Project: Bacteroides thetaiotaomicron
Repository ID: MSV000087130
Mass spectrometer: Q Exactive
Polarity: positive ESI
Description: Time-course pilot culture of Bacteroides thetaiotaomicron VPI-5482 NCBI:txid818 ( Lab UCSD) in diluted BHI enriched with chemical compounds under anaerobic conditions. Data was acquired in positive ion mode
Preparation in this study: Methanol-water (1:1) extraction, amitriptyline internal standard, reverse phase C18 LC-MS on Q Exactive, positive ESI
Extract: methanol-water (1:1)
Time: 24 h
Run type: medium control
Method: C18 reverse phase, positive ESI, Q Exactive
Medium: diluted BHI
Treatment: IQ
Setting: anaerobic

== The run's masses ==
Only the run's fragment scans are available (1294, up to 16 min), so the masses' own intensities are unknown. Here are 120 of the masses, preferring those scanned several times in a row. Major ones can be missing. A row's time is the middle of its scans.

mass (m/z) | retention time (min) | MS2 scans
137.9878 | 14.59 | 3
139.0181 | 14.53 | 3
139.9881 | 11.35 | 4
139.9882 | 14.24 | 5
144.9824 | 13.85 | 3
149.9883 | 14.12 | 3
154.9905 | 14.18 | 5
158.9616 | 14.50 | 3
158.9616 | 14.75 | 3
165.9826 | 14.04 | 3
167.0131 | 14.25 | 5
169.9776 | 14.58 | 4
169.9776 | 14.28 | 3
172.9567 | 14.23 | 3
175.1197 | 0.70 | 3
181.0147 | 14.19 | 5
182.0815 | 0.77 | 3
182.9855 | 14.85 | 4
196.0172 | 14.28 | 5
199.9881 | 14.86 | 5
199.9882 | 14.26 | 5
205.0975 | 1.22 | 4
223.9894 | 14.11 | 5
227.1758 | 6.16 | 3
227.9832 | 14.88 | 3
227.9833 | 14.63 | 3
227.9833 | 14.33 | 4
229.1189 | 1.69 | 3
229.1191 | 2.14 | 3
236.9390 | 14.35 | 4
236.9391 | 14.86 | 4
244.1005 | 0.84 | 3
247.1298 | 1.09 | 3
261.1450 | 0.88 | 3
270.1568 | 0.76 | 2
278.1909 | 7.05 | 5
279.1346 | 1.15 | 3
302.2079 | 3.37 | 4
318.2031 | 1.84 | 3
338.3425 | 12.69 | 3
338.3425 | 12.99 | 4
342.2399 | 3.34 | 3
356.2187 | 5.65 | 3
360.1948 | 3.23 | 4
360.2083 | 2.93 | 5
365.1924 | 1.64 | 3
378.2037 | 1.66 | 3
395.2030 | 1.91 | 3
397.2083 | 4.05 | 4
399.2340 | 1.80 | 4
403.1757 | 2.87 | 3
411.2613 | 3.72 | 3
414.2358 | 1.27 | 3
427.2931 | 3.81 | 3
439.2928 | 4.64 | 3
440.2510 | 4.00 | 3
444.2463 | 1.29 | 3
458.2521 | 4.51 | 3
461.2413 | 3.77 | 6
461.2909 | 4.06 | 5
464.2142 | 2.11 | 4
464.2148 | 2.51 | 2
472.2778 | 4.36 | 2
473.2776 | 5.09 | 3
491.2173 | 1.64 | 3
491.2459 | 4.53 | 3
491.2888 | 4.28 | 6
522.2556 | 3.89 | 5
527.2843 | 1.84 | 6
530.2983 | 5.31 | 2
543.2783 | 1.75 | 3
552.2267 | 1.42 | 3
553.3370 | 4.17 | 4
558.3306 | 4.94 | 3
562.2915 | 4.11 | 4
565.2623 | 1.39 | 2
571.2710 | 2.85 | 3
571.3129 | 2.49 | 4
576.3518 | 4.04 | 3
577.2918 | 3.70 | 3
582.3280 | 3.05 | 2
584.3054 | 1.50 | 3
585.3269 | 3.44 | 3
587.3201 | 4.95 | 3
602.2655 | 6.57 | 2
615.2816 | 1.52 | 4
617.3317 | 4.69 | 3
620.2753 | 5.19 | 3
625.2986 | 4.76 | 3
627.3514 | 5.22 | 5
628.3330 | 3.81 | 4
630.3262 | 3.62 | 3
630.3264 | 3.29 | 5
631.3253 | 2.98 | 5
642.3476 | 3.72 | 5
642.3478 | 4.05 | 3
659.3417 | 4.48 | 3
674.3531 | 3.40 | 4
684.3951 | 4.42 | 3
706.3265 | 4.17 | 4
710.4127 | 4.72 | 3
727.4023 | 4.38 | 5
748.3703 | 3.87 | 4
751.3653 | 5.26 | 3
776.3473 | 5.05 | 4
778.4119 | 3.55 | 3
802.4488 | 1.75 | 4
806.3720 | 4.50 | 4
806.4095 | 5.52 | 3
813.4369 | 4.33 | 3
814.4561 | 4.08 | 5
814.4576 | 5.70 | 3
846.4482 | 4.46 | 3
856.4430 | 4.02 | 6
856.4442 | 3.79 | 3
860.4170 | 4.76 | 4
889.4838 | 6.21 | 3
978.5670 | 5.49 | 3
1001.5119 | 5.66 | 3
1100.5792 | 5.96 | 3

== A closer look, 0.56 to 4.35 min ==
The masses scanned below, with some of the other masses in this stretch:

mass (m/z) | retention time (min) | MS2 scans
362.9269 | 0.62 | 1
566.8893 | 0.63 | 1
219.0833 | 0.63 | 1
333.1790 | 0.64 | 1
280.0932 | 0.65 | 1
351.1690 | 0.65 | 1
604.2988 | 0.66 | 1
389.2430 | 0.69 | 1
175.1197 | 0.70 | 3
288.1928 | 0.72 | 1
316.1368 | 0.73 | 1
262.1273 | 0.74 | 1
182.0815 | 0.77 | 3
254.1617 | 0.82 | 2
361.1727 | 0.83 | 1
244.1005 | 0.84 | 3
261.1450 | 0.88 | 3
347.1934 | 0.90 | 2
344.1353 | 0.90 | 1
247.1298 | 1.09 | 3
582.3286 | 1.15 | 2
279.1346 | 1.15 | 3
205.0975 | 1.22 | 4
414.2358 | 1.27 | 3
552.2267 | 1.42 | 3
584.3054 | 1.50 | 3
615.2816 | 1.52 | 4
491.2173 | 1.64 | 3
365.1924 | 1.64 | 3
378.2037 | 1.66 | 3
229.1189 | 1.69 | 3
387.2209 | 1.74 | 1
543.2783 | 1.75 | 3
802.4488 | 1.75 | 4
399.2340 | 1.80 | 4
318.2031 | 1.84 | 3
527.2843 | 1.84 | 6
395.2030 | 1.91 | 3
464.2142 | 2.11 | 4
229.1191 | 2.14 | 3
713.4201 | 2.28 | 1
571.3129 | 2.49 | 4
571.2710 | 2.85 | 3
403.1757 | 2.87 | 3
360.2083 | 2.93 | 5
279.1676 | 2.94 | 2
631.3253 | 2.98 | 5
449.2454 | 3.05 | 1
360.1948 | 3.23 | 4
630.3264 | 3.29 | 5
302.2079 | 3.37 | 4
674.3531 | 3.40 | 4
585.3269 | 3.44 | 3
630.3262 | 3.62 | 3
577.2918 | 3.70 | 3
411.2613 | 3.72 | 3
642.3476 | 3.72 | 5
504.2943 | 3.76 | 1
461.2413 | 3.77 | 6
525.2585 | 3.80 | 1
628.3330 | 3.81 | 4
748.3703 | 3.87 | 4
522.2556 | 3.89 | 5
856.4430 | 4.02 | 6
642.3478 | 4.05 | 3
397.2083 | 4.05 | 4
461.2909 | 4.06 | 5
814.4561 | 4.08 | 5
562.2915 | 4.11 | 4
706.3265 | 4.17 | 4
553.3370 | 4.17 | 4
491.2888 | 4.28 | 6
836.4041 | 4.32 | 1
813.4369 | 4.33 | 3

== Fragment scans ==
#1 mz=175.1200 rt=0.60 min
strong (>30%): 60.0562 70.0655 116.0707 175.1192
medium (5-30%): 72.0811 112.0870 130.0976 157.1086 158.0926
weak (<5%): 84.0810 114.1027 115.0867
Neutral formula C6H14N4O2 ([M+H]+); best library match Arginine, SMILES N=C(N)NCCCC(N)C(=O)O. Class: Organic acids and derivatives > Carboxylic acids and derivatives.
Peak formulas, by exact mass:
  175.1192 precursor
  158.0926 C6H12N3O2+ loss of NH3
  157.1086 C6H13N4O+ loss of H2O
  130.0976 C5H12N3O+ loss of CH3NO
  116.0707 C5H10NO2+ loss of CH5N3
  115.0867 C5H11N2O+ loss of CH4N2O
  114.1027 C5H12N3+ loss of CH3NO2
  112.0870 C5H10N3+ loss of CH5NO2
  72.0811 C4H10N+ loss of C2H5N3O2
  70.0655 C4H8N+ loss of C2H7N3O2

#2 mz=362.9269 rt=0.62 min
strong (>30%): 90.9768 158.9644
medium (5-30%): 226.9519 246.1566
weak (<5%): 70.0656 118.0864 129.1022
Likely salt cluster ion. (p = 0.80)

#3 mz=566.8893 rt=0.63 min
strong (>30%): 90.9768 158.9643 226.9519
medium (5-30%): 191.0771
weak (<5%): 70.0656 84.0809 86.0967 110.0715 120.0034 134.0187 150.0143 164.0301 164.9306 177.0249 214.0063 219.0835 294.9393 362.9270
Likely salt cluster ion. (p = 0.80)

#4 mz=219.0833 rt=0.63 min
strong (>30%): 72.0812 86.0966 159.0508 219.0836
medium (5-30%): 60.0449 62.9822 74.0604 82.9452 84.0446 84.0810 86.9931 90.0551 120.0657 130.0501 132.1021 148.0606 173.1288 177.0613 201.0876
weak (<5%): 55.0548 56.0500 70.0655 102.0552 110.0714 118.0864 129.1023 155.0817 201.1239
Comes out with scan 1, and together they fit one molecule, C6H14N4O2, as [M+H]+ there and [M+2Na-H]+ here. From this scan alone: Unknown.

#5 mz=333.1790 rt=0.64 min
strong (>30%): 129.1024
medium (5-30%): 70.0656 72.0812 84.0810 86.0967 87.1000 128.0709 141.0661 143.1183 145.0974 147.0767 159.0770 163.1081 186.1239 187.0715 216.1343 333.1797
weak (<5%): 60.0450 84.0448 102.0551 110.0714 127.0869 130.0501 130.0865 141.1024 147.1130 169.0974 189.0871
Ion C13H25N4O6+, likely [M+H]+ of C13H24N4O6; structure open. This scan alone may not settle the call. (p = 0.86).
Peak formulas, by exact mass:
  333.1797 precursor
  216.1343 C9H18N3O3+ loss of C4H7NO3
  187.0715 C7H11N2O4+ loss of C6H14N2O2
  186.1239 C8H16N3O2+ loss of C5H9NO4
  169.0974 C8H13N2O2+ loss of C5H12N2O4
  163.1081 C6H15N2O3+ loss of C7H10N2O3
  159.0770 C6H11N2O3+ loss of C7H14N2O3
  147.1130 C6H15N2O2+ loss of C7H10N2O4
  147.0767 C5H11N2O3+ loss of C8H14N2O3
  145.0974 C6H13N2O2+ loss of C7H12N2O4
  143.1183 C7H15N2O+ loss of C6H10N2O5
  141.0661 C6H9N2O2+ loss of C7H16N2O4
  130.0501 C5H8NO3+
  129.1024 C6H13N2O+
  128.0709 C6H10NO2+
  86.0967 C5H12N+
  84.0810 C5H10N+
  72.0812 C4H10N+
  70.0656 C4H8N+

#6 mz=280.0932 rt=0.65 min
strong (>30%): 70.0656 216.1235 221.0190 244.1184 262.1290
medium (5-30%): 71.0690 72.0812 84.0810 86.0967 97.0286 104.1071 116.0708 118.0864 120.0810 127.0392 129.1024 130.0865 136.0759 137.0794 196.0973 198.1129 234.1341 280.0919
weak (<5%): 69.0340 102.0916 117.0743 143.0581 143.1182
The ion is C8H20NNaO6P+. (p = 0.95). Likely class: Glycerophospholipids. This scan alone may not settle the call.
Peak formulas, by exact mass:
  280.0919 precursor
  221.0190 C5H11NaO6P+ loss of C3H9N
  136.0759 C8H10NO+
  130.0865 C6H12NO2+
  127.0392 C6H7O3+
  120.0810 C8H10N+
  118.0864 C5H12NO2+ loss of C3H8NaO4P
  116.0708 C5H10NO2+
  104.1071 C5H14NO+ loss of C3H6NaO5P
  102.0916 C5H12NO+ loss of C3H8NaO5P
  97.0286 C5H5O2+
  86.0967 C5H12N+ loss of C3H8NaO6P
  84.0810 C5H10N+
  72.0812 C4H10N+
  70.0656 C4H8N+

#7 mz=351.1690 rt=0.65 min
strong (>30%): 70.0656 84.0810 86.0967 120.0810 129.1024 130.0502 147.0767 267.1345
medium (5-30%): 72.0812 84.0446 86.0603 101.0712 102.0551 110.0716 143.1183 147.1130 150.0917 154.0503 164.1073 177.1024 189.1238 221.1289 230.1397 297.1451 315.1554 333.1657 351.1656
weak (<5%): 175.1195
Small ions: 164.1073 C10H14NO+, 154.0503 C7H8NO3+, 150.0917 C9H12NO+, 147.1130 C6H15N2O2+, 147.0767 C5H11N2O3+, 143.1183 C7H15N2O+, 130.0502 C5H8NO3+, 129.1024 C6H13N2O+, 120.0810 C8H10N+, 110.0716 C5H8N3+, 102.0551 C4H8NO2+, 101.0712 C4H9N2O+, 86.0967 C5H12N+, 86.0603 C4H8NO+, 84.0810 C5H10N+, 84.0446 C4H6NO+, 72.0812 C4H10N+, 70.0656 C4H8N+.

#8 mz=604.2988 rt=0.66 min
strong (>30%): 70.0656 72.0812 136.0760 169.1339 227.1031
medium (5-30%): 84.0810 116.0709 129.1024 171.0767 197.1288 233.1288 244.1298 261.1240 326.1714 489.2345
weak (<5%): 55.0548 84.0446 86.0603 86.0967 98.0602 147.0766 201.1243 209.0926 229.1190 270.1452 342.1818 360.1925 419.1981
Likely beta-casochemotide-1, CC(C)C(NC(=O)C1CCCN1C(=O)C(N)Cc1ccc(O)cc1)C(=O)NC(CCC(=O)O)C(=O)N1CCCC1C(=O)O or a close isomer (C29H41N5O9, [M+H]+). (p = 0.76). Likely class: Polypeptides.
Peak formulas, by exact mass:
  489.2345 C24H33N4O7+ loss of C5H9NO2
  360.1925 C19H26N3O4+
  326.1714 C15H24N3O5+
  261.1240 C14H17N2O3+
  244.1298 C10H18N3O4+
  233.1288 C13H17N2O2+
  229.1190 C10H17N2O4+
  227.1031 C10H15N2O4+
  201.1243 C9H17N2O3+
  197.1288 C10H17N2O2+
  171.0767 C7H11N2O3+
  169.1339 C9H17N2O+
  136.0760 C8H10NO+
  129.1024 C6H13N2O+
  116.0709 C5H10NO2+
  86.0967 C5H12N+
  84.0810 C5H10N+
  72.0812 C4H10N+
  70.0656 C4H8N+

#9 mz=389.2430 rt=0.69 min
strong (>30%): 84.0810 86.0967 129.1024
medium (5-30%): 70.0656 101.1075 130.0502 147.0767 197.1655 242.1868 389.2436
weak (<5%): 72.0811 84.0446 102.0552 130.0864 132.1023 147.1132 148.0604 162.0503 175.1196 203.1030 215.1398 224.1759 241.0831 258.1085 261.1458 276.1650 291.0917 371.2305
Ranked ion formulas (unconfirmed): C22H33N2O4+, score 0.44. Small ions: 147.0767 C5H11N2O3+, 130.0502 C5H8NO3+, 129.1024 C6H13N2O+, 101.1075 C5H13N2+, 86.0967 C5H12N+, 84.0810 C5H10N+, 70.0656 C4H8N+.

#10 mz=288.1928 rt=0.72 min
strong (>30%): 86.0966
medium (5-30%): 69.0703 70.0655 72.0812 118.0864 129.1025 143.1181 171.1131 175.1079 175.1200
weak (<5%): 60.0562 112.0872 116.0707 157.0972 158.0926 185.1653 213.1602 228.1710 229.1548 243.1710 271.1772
Tentatively Ile-Gly-Val, CCC(C)C(N)C(=O)NCC(=O)NC(C(=O)O)C(C)C or a related isomer (C13H25N3O4, [M+H]+). (p = 0.56). Likely class: Polypeptides.
Peak formulas, by exact mass:
  175.1079 C7H15N2O3+ loss of C6H11NO
  171.1131 C8H15N2O2+ loss of C5H11NO2
  143.1181 C7H15N2O+ loss of C6H11NO3
  129.1025 C6H13N2O+ loss of C7H13NO3
  118.0864 C5H12NO2+ loss of C8H14N2O2
  86.0966 C5H12N+
  72.0812 C4H10N+
  70.0655 C4H8N+
  69.0703 C5H9+

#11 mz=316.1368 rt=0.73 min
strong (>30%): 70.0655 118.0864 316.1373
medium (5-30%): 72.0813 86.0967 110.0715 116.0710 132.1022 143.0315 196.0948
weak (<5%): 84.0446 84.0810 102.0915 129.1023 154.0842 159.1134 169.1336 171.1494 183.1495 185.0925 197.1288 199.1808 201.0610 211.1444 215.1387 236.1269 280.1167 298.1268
Likely CC(C)CC(NC(C=O)C(O)C(O)C(O)CO)C(=O)O or a close isomer (C12H23NO7, [M+Na]+). This scan alone may not settle the call. (p = 0.74).
Peak formulas, by exact mass:
  316.1373 precursor
  236.1269 C11H19NNaO3+ loss of CH4O4
  196.0948 C8H15NNaO3+ loss of C4H8O4
  154.0842 C6H13NNaO2+ loss of C6H10O5
  143.0315 C4H8NaO4+ loss of C8H15NO3
  132.1022 C6H14NO2+ loss of C6H9NaO5
  118.0864 C5H12NO2+ loss of C7H11NaO5
  116.0710 C5H10NO2+
  86.0967 C5H12N+
  72.0813 C4H10N+
  70.0655 C4H8N+
Ranked candidates for C12H23NO7 [M+Na]+:
  CC(C)CC(NC(C=O)C(O)C(O)C(O)CO)C(=O)O, p=0.14
  not listed, p=0.86

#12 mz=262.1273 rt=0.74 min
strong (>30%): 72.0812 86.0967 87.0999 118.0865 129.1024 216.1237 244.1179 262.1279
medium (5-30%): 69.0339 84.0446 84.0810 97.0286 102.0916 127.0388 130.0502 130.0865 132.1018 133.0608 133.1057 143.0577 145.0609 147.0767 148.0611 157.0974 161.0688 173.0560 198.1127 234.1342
Small ions: 157.0974 C7H13N2O2+, 130.0865 C6H12NO2+, 130.0502 C5H8NO3+, 129.1024 C6H13N2O+, 118.0865 C5H12NO2+, 102.0916 C5H12NO+, 97.0286 C5H5O2+, 86.0967 C5H12N+, 84.0810 C5H10N+, 84.0446 C4H6NO+, 72.0812 C4H10N+, 69.0339 C4H5O+.

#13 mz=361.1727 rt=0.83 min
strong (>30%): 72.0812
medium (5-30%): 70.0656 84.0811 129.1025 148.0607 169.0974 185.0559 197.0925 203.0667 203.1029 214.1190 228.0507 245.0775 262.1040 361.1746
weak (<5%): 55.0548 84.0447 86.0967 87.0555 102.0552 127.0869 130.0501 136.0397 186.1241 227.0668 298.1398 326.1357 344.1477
Tentatively Val-Asn-Glu, CC(C)C(N)C(=O)NC(CC(N)=O)C(=O)NC(CCC(=O)O)C(=O)O or a related isomer (C14H24N4O7, [M+H]+). (p = 0.61).
Peak formulas, by exact mass:
  361.1746 precursor
  262.1040 C9H16N3O6+ loss of C5H9NO
  245.0775 C9H13N2O6+ loss of C5H12N2O
  228.0507 C9H10NO6+ loss of C5H15N3O
  214.1190 C9H16N3O3+ loss of C5H9NO4
  203.1029 C8H15N2O4+ loss of C6H10N2O3
  203.0667 C7H11N2O5+ loss of C7H14N2O2
  197.0925 C9H13N2O3+ loss of C5H12N2O4
  186.1241 C8H16N3O2+ loss of C6H9NO5
  185.0559 C7H9N2O4+ loss of C7H16N2O3
  169.0974 C8H13N2O2+ loss of C6H12N2O5
  148.0607 C5H10NO4+
  129.1025 C6H13N2O+
  127.0869 C6H11N2O+
  87.0555 C3H7N2O+
  86.0967 C5H12N+
  84.0811 C5H10N+
  72.0812 C4H10N+
  70.0656 C4H8N+
  55.0548 C4H7+

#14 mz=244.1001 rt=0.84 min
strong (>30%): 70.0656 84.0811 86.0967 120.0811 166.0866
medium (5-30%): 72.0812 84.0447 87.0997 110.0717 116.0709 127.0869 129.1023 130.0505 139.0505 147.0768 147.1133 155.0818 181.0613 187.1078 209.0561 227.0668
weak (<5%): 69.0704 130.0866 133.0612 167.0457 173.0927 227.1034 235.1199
Ranked ion formulas (unconfirmed): C11H18NO3S+, score 0.28. Small ions: 147.0768 C5H11N2O3+, 130.0505 C5H8NO3+, 120.0811 C8H10N+, 116.0709 C5H10NO2+, 86.0967 C5H12N+, 84.0811 C5H10N+, 84.0447 C4H6NO+, 72.0812 C4H10N+, 70.0656 C4H8N+.

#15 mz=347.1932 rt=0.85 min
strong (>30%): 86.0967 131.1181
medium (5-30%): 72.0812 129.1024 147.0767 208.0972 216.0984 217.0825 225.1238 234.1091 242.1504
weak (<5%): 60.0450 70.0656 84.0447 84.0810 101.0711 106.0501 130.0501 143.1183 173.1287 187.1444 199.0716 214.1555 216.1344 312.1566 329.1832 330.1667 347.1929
Tentatively Ile-Gln-Ser, CCC(C)C(N)C(=O)NC(CCC(N)=O)C(=O)NC(CO)C(=O)O or a related isomer (C14H26N4O6, [M+H]+). (p = 0.51). Likely class: Polypeptides.
Peak formulas, by exact mass:
  347.1929 precursor
  242.1504 C11H20N3O3+ loss of C3H7NO3
  234.1091 C8H16N3O5+ loss of C6H11NO
  225.1238 C11H17N2O3+ loss of C3H10N2O3
  217.0825 C8H13N2O5+ loss of C6H14N2O
  216.0984 C8H14N3O4+ loss of C6H13NO2
  208.0972 C11H14NO3+
  199.0716 C8H11N2O4+ loss of C6H16N2O2
  147.0767 C5H11N2O3+
  131.1181 C6H15N2O+
  130.0501 C5H8NO3+
  129.1024 C6H13N2O+
  106.0501 C3H8NO3+
  86.0967 C5H12N+
  72.0812 C4H10N+
Ranked candidates for C14H26N4O6 [M+H]+:
  Ile-Gln-Ser, CCC(C)C(N)C(=O)NC(CCC(N)=O)C(=O)NC(CO)C(=O)O, p=0.20
  Leu-Gln-Ser, CC(C)CC(N)C(=O)NC(CCC(N)=O)C(=O)NC(CO)C(=O)O, p=0.12
  not listed, p=0.68

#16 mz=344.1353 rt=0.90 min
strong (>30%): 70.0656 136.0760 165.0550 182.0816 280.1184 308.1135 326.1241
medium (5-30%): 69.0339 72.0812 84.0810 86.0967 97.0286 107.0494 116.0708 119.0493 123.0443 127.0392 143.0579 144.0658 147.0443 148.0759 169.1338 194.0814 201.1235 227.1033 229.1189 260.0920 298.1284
Likely N-Fructosyl tyrosine, O=C(O)C(Cc1ccc(O)cc1)NCC1(O)OC(CO)C(O)C1O or a close isomer (C15H21NO8, [M+H]+). (p = 0.87). Likely class: Carboxylic acids and derivatives.
Peak formulas, by exact mass:
  326.1241 C15H20NO7+ loss of H2O
  308.1135 C15H18NO6+ loss of 2 H2O
  298.1284 C14H20NO6+ loss of CH2O2
  280.1184 C14H18NO5+ loss of CH2O2 + H2O
  260.0920 C14H14NO4+
  194.0814 C10H12NO3+ loss of C5H10O5
  182.0816 C9H12NO3+ loss of C6H10O5
  165.0550 C9H9O3+ loss of C6H13NO5
  148.0759 C9H10NO+ loss of C6H12O7
  147.0443 C9H7O2+ loss of C6H15NO6
  144.0658 C6H10NO3+
  136.0760 C8H10NO+
  127.0392 C6H7O3+
  123.0443 C7H7O2+
  119.0493 C8H7O+
  116.0708 C5H10NO2+
  107.0494 C7H7O+
  97.0286 C5H5O2+
  86.0967 C5H12N+
  84.0810 C5H10N+
  72.0812 C4H10N+
  70.0656 C4H8N+
  69.0339 C4H5O+
Ranked candidates for C15H21NO8 [M+H]+:
  N-Fructosyl tyrosine, O=C(O)C(Cc1ccc(O)cc1)NCC1(O)OC(CO)C(O)C1O, p=0.27
  N-(1-deoxy-fructopyranos-1-yl)-tyrosine betaine, O=C(O)C(Cc1ccc(O)cc1)NCC1(O)OCC(O)C(O)C1O, p=0.15
  O=C(O)C(Cc1ccc(O)cc1)NCC(=O)C(O)C(O)C(O)CO, p=0.03
  not listed, p=0.55

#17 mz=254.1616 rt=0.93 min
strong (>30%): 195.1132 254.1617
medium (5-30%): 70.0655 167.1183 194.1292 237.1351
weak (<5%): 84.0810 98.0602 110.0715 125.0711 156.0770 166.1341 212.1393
Tentatively Verpacamide A, NC(N)=NCCCC1NC(=O)C2CCCN2C1=O or a related isomer (C11H19N5O2, [M+H]+). (p = 0.60). Likely class: Carboxylic acids and derivatives.
Peak formulas, by exact mass:
  254.1617 precursor
  237.1351 C11H17N4O2+ loss of NH3
  195.1132 C10H15N2O2+ loss of CH5N3
  194.1292 C10H16N3O+ loss of CH4N2O
  167.1183 C9H15N2O+ loss of C2H5N3O
  70.0655 C4H8N+ loss of C7H12N4O2

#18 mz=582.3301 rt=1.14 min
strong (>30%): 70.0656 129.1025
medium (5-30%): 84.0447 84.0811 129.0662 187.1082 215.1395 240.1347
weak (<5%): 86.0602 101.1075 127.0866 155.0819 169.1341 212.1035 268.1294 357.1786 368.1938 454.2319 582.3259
Ranked ion formulas (unconfirmed): C31H44N5O6+, score 0.14. Small ions: 129.1025 C6H13N2O+, 129.0662 C5H9N2O2+, 84.0811 C5H10N+, 84.0447 C4H6NO+, 70.0656 C4H8N+.

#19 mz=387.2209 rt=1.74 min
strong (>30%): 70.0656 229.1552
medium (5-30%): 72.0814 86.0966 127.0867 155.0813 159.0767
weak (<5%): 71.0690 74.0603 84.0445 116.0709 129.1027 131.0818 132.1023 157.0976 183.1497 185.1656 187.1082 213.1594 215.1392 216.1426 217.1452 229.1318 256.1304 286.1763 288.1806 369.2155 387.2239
Small ions: 159.0767 C6H11N2O3+, 127.0867 C6H11N2O+, 86.0966 C5H12N+, 72.0814 C4H10N+, 70.0656 C4H8N+.

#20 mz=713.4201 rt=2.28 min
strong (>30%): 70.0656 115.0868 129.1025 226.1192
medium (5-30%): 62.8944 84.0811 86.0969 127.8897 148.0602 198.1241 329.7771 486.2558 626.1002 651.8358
Ion C32H57N8O10+, likely [M+H]+ of C32H56N8O10; structure open. (p = 0.83). Likely class: Carboxylic acids and derivatives.
Peak formulas, by exact mass:
  486.2558 C21H36N5O8+
  226.1192 C10H16N3O3+
  198.1241 C9H16N3O2+
  148.0602 C5H10NO4+
  129.1025 C6H13N2O+
  115.0868 C5H11N2O+
  86.0969 C5H12N+
  84.0811 C5H10N+
  70.0656 C4H8N+

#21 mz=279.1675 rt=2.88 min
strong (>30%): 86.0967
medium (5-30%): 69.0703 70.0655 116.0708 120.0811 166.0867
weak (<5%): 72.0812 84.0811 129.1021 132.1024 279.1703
Ranked ion formulas (unconfirmed): C10H23N4O5+, score 0.34. Small ions: 116.0708 C5H10NO2+, 86.0967 C5H12N+, 70.0655 C4H8N+, 69.0703 C5H9+.

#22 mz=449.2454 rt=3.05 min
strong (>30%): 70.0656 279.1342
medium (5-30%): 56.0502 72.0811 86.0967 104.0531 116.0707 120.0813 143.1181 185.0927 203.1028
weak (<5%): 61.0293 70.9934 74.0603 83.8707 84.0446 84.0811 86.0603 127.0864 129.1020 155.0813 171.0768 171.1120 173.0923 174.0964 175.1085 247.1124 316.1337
Ranked ion formulas (unconfirmed): C27H33N2O4+, score 0.20. Small ions: 143.1181 C7H15N2O+, 120.0813 C8H10N+, 116.0707 C5H10NO2+, 86.0967 C5H12N+, 72.0811 C4H10N+, 70.0656 C4H8N+, 56.0502 C3H6N+.

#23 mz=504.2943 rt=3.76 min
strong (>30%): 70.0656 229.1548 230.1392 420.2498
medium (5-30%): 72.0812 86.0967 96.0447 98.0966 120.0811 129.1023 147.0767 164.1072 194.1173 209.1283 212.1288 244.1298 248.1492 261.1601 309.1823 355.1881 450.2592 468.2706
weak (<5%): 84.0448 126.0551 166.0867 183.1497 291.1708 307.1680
Ranked ion formulas (unconfirmed): C23H42N3O9+, score 0.10. Small ions: 164.1072 C10H14NO+, 147.0767 C5H11N2O3+, 120.0811 C8H10N+, 98.0966 C6H12N+, 96.0447 C5H6NO+, 86.0967 C5H12N+, 72.0812 C4H10N+, 70.0656 C4H8N+.

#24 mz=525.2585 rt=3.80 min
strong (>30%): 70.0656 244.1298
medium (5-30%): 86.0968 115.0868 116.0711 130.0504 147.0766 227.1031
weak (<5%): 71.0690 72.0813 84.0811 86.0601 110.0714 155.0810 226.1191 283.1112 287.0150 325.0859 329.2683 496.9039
Small ions: 147.0766 C5H11N2O3+, 130.0504 C5H8NO3+, 116.0711 C5H10NO2+, 115.0868 C5H11N2O+, 86.0968 C5H12N+, 70.0656 C4H8N+.

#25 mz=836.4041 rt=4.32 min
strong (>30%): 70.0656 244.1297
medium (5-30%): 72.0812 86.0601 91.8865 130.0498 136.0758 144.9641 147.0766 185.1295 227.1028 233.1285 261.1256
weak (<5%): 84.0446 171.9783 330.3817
Small ions: 147.0766 C5H11N2O3+, 130.0498 C5H8NO3+, 86.0601 C4H8NO+, 72.0812 C4H10N+, 70.0656 C4H8N+.

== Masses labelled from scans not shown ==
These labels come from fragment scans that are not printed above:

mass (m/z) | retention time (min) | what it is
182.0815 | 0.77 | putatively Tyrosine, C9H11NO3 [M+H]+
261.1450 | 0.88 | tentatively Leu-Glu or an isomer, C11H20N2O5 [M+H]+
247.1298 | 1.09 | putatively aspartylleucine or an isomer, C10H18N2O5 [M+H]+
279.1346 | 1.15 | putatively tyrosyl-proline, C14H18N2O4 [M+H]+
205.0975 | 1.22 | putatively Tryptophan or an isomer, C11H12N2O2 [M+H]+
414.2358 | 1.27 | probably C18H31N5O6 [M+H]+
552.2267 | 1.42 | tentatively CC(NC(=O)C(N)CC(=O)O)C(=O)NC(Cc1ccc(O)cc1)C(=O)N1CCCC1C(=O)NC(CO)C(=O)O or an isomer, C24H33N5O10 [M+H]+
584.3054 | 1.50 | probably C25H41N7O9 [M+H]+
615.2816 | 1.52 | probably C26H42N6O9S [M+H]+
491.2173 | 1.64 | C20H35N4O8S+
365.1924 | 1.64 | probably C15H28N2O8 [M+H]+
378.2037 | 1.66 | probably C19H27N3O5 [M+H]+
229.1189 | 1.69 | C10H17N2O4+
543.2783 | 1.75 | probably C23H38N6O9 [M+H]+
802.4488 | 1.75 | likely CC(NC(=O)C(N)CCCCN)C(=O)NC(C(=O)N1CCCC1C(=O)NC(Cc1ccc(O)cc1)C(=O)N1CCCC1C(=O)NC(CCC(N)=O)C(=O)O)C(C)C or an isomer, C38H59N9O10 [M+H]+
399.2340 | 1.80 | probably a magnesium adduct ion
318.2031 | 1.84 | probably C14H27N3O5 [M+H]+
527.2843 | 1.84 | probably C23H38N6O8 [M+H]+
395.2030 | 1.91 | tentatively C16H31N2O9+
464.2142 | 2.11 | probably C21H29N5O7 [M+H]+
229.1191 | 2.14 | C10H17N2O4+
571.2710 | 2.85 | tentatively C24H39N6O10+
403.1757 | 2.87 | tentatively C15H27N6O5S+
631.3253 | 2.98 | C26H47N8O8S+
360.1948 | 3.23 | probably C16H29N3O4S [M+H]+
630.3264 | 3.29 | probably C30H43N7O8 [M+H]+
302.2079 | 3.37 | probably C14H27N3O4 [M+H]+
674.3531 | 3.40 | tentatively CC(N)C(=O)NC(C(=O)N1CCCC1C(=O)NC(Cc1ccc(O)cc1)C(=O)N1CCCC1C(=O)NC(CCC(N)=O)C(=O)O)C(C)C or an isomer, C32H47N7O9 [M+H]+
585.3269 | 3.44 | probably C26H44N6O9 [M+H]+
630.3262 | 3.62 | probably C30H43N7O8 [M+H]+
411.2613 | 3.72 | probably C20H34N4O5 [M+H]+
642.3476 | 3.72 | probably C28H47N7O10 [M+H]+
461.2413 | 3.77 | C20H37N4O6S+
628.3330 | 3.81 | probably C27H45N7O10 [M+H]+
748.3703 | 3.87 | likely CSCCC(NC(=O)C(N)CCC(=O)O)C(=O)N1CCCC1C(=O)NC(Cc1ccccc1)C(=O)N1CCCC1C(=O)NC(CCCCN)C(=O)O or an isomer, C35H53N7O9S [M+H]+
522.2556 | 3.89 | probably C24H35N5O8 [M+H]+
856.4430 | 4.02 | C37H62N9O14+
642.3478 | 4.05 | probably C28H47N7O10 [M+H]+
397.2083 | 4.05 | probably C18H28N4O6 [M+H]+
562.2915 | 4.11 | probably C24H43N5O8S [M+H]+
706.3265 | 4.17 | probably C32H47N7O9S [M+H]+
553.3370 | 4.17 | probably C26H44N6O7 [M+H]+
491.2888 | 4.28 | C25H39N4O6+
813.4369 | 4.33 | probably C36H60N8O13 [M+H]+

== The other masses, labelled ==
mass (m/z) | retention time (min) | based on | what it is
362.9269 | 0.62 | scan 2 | probably a salt cluster ion
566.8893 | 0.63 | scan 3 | probably a salt cluster ion
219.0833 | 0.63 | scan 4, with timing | probably [M+2Na-H]+ of the molecule that gives 175.1197 (putatively Arginine)
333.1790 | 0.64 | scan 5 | probably C13H24N4O6 [M+H]+
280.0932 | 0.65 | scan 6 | probably C8H20NNaO6P+
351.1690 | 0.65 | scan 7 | not assigned
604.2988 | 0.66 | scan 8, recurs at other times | likely beta-casochemotide-1 or an isomer, C29H41N5O9 [M+H]+ (perhaps background, or a peak's tail)
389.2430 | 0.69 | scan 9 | not assigned
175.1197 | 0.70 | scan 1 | putatively Arginine, C6H14N4O2 [M+H]+
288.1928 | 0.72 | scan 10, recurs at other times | tentatively Ile-Gly-Val or an isomer, C13H25N3O4 [M+H]+ (perhaps background, or a peak's tail)
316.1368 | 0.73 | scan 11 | likely CC(C)CC(NC(C=O)C(O)C(O)C(O)CO)C(=O)O or an isomer, C12H23NO7 [M+Na]+
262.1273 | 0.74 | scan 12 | not assigned
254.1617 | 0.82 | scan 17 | tentatively Verpacamide A or an isomer, C11H19N5O2 [M+H]+
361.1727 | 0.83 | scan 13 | tentatively Val-Asn-Glu or an isomer, C14H24N4O7 [M+H]+
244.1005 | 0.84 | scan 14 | not assigned
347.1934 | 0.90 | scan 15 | tentatively Ile-Gln-Ser or an isomer, C14H26N4O6 [M+H]+
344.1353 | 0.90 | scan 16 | likely N-Fructosyl tyrosine or an isomer, C15H21NO8 [M+H]+
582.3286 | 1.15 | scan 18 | not assigned
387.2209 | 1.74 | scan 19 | not assigned
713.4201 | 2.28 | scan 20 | probably C32H56N8O10 [M+H]+
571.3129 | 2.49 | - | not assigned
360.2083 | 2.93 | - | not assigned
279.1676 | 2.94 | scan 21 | not assigned
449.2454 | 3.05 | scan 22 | not assigned
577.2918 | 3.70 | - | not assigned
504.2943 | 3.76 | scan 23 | not assigned
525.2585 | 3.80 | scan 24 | not assigned
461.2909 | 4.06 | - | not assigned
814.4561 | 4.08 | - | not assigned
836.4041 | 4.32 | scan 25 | not assigned

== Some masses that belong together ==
- At 0.70 min, 2 masses probably come from one molecule, putatively Arginine (C6H14N4O2): 175.1197 [M+H]+ and 219.0833 [M+2Na-H]+.